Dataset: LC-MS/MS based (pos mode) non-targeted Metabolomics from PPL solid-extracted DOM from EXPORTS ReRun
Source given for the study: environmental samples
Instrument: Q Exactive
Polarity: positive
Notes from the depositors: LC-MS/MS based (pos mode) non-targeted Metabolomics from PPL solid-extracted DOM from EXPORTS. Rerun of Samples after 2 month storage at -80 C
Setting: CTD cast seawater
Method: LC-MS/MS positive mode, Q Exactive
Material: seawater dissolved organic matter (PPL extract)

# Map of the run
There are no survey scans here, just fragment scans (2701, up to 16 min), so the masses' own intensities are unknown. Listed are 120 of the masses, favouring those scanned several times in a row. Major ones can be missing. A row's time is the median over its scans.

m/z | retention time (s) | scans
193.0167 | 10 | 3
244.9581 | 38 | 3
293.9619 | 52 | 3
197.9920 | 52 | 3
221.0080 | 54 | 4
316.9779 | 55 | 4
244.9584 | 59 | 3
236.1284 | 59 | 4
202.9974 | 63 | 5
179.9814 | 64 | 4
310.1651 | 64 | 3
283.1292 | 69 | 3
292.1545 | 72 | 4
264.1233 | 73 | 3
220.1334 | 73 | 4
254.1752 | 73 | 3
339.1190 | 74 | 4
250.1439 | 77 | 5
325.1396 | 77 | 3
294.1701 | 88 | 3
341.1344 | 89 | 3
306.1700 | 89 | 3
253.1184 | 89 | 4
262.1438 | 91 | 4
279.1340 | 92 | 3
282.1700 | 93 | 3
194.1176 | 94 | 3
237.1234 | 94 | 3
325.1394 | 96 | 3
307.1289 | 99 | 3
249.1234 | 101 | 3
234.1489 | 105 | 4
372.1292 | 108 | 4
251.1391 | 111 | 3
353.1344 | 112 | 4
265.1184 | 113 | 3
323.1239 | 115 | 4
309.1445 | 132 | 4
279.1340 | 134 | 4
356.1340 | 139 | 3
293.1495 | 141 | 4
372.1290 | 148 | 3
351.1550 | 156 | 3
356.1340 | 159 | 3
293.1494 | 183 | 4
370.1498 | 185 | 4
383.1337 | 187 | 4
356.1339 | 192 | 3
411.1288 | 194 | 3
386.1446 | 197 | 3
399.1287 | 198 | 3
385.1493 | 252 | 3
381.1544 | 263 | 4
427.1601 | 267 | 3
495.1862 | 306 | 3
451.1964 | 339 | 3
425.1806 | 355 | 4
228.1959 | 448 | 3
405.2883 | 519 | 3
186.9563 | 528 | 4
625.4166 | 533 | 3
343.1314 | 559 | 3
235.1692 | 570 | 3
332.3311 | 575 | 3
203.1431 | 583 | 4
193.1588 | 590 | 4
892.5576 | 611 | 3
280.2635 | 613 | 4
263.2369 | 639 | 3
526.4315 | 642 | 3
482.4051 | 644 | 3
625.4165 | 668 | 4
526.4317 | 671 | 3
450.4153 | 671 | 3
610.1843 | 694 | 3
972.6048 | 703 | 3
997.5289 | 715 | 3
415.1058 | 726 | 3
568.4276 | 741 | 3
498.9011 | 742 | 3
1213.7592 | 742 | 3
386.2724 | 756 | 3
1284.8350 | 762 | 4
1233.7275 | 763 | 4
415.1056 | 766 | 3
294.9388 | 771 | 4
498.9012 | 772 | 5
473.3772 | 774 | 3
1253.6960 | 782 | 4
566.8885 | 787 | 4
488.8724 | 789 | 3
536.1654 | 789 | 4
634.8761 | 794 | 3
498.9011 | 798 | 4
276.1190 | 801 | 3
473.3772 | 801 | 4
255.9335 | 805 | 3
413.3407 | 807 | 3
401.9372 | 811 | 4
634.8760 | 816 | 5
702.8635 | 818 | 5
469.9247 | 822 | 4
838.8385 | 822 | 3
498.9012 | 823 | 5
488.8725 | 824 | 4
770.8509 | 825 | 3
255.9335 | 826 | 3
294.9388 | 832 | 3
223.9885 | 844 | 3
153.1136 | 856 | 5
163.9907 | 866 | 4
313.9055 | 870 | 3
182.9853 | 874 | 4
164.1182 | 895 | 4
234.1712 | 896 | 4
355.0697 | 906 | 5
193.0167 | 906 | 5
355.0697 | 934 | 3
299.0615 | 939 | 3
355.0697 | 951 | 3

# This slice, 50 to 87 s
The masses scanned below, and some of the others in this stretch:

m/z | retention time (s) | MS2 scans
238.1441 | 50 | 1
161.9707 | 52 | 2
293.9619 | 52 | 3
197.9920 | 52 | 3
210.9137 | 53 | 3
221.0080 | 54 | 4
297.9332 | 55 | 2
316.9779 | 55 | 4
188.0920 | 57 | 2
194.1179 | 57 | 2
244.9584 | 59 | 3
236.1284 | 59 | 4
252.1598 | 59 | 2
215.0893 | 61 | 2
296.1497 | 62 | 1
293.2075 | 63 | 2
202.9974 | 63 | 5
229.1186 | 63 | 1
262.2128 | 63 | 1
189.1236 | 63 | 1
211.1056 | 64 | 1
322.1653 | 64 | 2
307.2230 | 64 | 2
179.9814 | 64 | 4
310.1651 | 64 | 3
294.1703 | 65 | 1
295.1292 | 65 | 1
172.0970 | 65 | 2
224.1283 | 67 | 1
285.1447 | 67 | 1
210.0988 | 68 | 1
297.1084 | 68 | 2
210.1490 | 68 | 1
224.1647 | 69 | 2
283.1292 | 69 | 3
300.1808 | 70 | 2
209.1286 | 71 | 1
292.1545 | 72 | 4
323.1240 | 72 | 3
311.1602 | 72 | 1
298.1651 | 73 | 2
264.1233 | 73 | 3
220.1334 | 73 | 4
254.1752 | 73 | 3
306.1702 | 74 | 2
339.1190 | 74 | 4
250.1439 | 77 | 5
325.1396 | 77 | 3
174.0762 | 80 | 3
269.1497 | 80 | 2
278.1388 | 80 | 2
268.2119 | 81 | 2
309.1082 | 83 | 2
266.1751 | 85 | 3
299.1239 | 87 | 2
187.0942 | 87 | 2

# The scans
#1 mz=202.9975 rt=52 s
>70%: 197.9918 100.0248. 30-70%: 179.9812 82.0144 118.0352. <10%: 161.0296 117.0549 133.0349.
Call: Reads as magnesium adduct ion (MgC4H7N2O4S+).

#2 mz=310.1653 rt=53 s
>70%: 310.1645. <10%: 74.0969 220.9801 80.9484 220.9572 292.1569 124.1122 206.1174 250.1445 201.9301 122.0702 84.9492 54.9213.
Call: Ion formula probably C16H24NO5+. This scan alone may not settle the call.

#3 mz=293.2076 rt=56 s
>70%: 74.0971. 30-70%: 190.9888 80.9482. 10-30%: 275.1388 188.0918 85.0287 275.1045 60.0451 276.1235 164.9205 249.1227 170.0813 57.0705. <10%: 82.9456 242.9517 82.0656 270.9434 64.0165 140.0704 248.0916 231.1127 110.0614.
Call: By mass alone: 85.0287 C4H5O2+, 82.0656 C5H8N+, 74.0971 C4H12N+, 57.0705 C4H9+. No formula scored well. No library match.

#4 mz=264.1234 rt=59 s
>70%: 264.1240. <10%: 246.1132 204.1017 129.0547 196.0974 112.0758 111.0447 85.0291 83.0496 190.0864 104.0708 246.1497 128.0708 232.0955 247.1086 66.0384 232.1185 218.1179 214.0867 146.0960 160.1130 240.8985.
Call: Ion formula probably C14H18NO4+.
Fragment ions:
  83.0496 C5H7O+
  85.0291 C4H5O2+
  104.0708 C4H10NO2+
  111.0447 C6H7O2+
  112.0758 C6H10NO+
  128.0708 C6H10NO2+
  129.0547 C6H9O3+
  146.0960 C10H12N+
  160.1130 C11H14N+
  190.0864 C11H12NO2+
  196.0974 C10H14NO3+
  204.1017 C12H14NO2+
  214.0867 C13H12NO2+
  218.1179 C13H16NO2+
  246.1132 C14H16NO3+
  264.1240 C14H18NO4+ (precursor)

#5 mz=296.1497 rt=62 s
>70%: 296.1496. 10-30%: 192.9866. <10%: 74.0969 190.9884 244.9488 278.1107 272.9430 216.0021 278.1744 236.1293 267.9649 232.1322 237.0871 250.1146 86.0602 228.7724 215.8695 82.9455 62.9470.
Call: Ion formula probably C15H22NO5+. Another ion of the same compound would help confirm this.

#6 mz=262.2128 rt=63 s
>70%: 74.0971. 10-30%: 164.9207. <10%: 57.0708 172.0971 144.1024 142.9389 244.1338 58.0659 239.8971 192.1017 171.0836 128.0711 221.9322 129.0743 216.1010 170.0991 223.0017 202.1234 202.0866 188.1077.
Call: By mass alone: 144.1024 C7H14NO2+, 74.0971 C4H12N+. No formula scored well. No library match.

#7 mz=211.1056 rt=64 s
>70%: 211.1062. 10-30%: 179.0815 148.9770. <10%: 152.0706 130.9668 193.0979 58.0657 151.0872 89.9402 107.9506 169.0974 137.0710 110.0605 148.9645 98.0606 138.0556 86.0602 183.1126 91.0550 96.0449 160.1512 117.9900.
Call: Composition C8H16N2NaO3+; not identified further. Another ion of the same compound would help confirm this.

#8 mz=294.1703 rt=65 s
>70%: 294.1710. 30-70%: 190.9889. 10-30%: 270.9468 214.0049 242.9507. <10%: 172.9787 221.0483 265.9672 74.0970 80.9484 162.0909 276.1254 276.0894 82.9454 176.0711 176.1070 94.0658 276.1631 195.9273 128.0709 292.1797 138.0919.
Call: Ion formula probably C16H24NO4+. This scan alone may not settle the call.

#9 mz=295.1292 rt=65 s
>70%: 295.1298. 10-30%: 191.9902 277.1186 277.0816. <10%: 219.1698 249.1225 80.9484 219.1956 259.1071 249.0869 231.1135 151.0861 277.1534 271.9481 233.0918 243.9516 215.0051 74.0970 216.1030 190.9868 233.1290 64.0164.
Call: Composition C14H19N2O5+; not identified further. This scan alone may not settle the call.

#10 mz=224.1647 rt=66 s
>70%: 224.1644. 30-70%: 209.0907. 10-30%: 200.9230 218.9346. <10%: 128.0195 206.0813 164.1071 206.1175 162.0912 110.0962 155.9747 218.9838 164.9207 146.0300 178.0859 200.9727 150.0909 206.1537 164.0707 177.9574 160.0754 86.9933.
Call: Ion formula probably C13H22NO2+. This scan alone may not settle the call.

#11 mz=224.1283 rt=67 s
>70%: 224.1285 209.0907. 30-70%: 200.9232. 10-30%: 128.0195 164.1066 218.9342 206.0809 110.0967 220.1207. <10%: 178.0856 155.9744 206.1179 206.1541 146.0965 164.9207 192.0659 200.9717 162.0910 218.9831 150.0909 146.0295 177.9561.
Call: Ion formula probably C12H18NO3+. This scan alone may not settle the call.

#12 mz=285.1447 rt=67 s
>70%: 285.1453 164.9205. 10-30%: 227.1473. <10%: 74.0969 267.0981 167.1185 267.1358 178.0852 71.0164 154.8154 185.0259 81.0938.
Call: Ion formula probably C13H21N2O5+. Another ion of the same compound would help confirm this.

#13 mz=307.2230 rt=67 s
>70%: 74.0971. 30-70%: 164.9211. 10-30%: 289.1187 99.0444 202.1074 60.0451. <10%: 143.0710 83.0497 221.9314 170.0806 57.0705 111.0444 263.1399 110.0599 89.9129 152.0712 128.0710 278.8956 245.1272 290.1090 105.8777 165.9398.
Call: By mass alone: 99.0444 C5H7O2+, 83.0497 C5H7O+, 74.0971 C4H12N+, 57.0705 C4H9+. No formula scored well. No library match.

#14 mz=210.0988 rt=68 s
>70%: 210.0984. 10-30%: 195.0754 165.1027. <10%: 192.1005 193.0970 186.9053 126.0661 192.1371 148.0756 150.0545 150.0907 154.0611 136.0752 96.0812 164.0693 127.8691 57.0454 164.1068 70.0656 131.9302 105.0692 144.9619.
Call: Likely formula C8H11N5O2 ([M+H]+, ion C8H12N5O2+). This scan alone may not settle the call.
Ranked candidates for C8H11N5O2 [M+H]+:
  8-Aminocaffeine, Cn1c(=O)c2c(nc(N)n2C)n(C)c1=O 6%
  8-hydroxy-6-imino-1,3,9-trimethylpurin-2-one, Cn1c(=N)c2nc(O)n(C)c2n(C)c1=O 4%
  2-amino-6-methoxy-7,9-dimethylpurin-8-one, COc1nc(N)nc2c1n(C)c(=O)n2C 3%
  something else 87%
Fragment ions:
  57.0454 C2H5N2+
  70.0656 C4H8N+
  96.0812 C6H10N+
  126.0661 C5H8N3O+
  148.0756 C7H8N4+•
  150.0907 C7H10N4+•
  154.0611 C6H8N3O2+
  193.0970 C8H11N5O+•
  195.0754 C7H9N5O2+•
  210.0984 C8H12N5O2+ (precursor)

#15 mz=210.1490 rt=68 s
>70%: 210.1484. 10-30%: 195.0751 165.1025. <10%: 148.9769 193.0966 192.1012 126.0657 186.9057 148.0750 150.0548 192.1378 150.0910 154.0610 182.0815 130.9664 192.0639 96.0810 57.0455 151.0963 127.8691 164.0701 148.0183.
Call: Ion formula probably C12H20NO2+. This scan alone may not settle the call.

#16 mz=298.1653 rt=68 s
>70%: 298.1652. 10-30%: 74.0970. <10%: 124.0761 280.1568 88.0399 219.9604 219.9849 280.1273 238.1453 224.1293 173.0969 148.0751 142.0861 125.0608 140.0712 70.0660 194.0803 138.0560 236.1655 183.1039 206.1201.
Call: Ion formula probably C15H24NO5+. This scan alone may not settle the call.
Fragment ions:
  70.0660 C4H8N+
  74.0970 C4H12N+
  88.0399 C3H6NO2+
  124.0761 C7H10NO+
  125.0608 C7H9O2+
  138.0560 C7H8NO2+
  140.0712 C7H10NO2+
  142.0861 C7H12NO2+
  173.0969 C12H13O+
  183.1039 C13H13N+•
  224.1293 C12H18NO3+
  236.1655 C14H22NO2+
  238.1453 C13H20NO3+
  298.1652 C15H24NO5+ (precursor)

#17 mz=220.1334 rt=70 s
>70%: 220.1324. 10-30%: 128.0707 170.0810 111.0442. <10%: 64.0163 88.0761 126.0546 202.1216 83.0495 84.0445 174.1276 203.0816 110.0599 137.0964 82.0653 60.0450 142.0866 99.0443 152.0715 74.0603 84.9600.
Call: Likely formula C13H17NO2 ([M+H]+, ion C13H18NO2+).
Fragment ions:
  60.0450 C2H6NO+
  74.0603 C3H8NO+
  82.0653 C5H8N+
  83.0495 C5H7O+
  84.0445 C4H6NO+
  88.0761 C4H10NO+
  99.0443 C5H7O2+
  110.0599 C6H8NO+
  111.0442 C6H7O2+
  126.0546 C6H8NO2+
  128.0707 C6H10NO2+
  137.0964 C9H13O+
  142.0866 C7H12NO2+
  152.0715 C8H10NO2+
  174.1276 C12H16N+
  220.1324 C13H18NO2+ (precursor)

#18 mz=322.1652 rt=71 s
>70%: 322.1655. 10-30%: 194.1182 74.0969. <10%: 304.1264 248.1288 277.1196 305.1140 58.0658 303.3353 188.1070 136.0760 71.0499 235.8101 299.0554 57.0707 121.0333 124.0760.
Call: Ion formula probably C17H24NO5+. This scan alone may not settle the call.
Fragment ions:
  57.0707 C4H9+
  58.0658 C3H8N+
  71.0499 C4H7O+
  74.0969 C4H12N+
  124.0760 C7H10NO+
  136.0760 C8H10NO+
  188.1070 C12H14NO+
  194.1182 C11H16NO2+
  248.1288 C14H18NO3+
  322.1655 C17H24NO5+ (precursor)

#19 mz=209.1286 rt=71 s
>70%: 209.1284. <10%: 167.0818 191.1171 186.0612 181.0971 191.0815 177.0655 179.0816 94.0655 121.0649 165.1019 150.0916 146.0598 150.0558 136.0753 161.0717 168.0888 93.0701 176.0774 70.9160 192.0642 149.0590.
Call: Ion formula probably C11H17N2O2+.
Fragment ions:
  93.0701 C7H9+
  94.0655 C6H8N+
  121.0649 C8H9O+
  136.0753 C8H10NO+
  146.0598 C9H8NO+
  150.0558 C8H8NO2+
  150.0916 C9H12NO+
  161.0717 C9H9N2O+
  165.1019 C9H13N2O+
  167.0818 C8H11N2O2+
  179.0816 C9H11N2O2+
  181.0971 C9H13N2O2+
  209.1284 C11H17N2O2+ (precursor)

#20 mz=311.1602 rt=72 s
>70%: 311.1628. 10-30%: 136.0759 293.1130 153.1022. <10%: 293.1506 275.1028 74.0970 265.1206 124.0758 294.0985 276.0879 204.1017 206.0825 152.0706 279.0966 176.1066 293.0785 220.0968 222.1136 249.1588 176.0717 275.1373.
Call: Ion formula probably C15H23N2O5+. The call may need more than this one scan.
Fragment ions:
  74.0970 C4H12N+
  124.0758 C7H10NO+
  136.0759 C8H10NO+
  152.0706 C8H10NO2+
  153.1022 C8H13N2O+
  176.0717 C10H10NO2+
  176.1066 C11H14NO+
  204.1017 C12H14NO2+
  206.0825 C11H12NO3+
  220.0968 C12H14NO3+
  222.1136 C12H16NO3+
  293.1506 C15H21N2O4+
  311.1628 C15H23N2O5+ (precursor)

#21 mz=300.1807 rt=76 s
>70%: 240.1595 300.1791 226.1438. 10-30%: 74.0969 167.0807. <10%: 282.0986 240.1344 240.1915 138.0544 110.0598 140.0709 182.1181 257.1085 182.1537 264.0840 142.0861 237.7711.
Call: Neutral losses: C2H4O2 to 240.1595. By mass alone: 74.0969 C4H12N+. No formula scored well. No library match.

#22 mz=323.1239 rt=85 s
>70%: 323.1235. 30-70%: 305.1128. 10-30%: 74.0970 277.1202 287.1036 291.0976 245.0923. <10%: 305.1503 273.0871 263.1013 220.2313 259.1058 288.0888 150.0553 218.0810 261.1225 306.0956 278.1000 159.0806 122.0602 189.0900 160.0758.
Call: Composition C15H19N2O6+; not identified further.
Fragment ions:
  74.0970 C4H12N+
  122.0602 C7H8NO+
  150.0553 C8H8NO2+
  159.0806 C11H11O+
  160.0758 C10H10NO+
  218.0810 C12H12NO3+
  245.0923 C13H13N2O3+
  259.1058 C11H17NO6+•
  273.0871 C14H13N2O4+
  287.1036 C15H15N2O4+
  291.0976 C14H15N2O5+
  323.1235 C15H19N2O6+ (precursor)

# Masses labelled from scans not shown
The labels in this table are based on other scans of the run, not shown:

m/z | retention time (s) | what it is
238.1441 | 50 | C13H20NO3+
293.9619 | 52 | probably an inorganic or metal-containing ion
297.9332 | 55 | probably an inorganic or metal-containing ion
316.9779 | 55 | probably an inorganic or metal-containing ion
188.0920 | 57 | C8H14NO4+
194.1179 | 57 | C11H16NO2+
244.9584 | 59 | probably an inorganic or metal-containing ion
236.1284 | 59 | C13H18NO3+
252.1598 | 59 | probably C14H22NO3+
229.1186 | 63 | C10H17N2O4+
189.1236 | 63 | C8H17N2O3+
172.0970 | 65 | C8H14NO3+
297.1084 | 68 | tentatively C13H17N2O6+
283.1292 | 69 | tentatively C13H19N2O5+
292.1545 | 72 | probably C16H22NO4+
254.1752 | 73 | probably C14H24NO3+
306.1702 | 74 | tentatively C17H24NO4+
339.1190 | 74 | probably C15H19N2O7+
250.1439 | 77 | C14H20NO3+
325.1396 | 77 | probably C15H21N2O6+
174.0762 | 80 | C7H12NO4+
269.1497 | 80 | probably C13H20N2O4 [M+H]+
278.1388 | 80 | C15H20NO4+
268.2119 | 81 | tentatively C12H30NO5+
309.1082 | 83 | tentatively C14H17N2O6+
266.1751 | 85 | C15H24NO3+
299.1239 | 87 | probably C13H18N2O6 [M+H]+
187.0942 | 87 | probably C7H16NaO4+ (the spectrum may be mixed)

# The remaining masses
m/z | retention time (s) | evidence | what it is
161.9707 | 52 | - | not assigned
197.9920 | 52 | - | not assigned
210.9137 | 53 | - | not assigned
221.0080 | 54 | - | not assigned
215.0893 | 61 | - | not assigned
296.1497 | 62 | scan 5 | tentatively C15H22NO5+
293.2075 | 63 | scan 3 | not assigned
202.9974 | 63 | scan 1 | probably a magnesium adduct ion
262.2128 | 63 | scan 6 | not assigned
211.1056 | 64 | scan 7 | probably C8H16N2NaO3+
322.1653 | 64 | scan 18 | tentatively C17H24NO5+
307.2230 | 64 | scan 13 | not assigned
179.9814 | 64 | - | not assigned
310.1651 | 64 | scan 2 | tentatively C16H24NO5+
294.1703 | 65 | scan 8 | tentatively C16H24NO4+
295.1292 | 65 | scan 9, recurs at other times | probably C14H19N2O5+ (perhaps background, or a peak's tail)
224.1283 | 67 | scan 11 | tentatively C12H18NO3+
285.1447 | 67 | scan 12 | tentatively C13H21N2O5+
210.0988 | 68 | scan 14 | probably C8H11N5O2 [M+H]+
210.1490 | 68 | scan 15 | tentatively C12H20NO2+
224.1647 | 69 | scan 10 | tentatively C13H22NO2+
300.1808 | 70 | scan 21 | not assigned
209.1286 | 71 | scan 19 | tentatively C11H17N2O2+
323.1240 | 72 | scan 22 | C15H19N2O6+
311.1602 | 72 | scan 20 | tentatively C15H23N2O5+
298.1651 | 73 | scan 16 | tentatively C15H24NO5+
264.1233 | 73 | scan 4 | tentatively C14H18NO4+
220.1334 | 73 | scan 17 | probably C13H17NO2 [M+H]+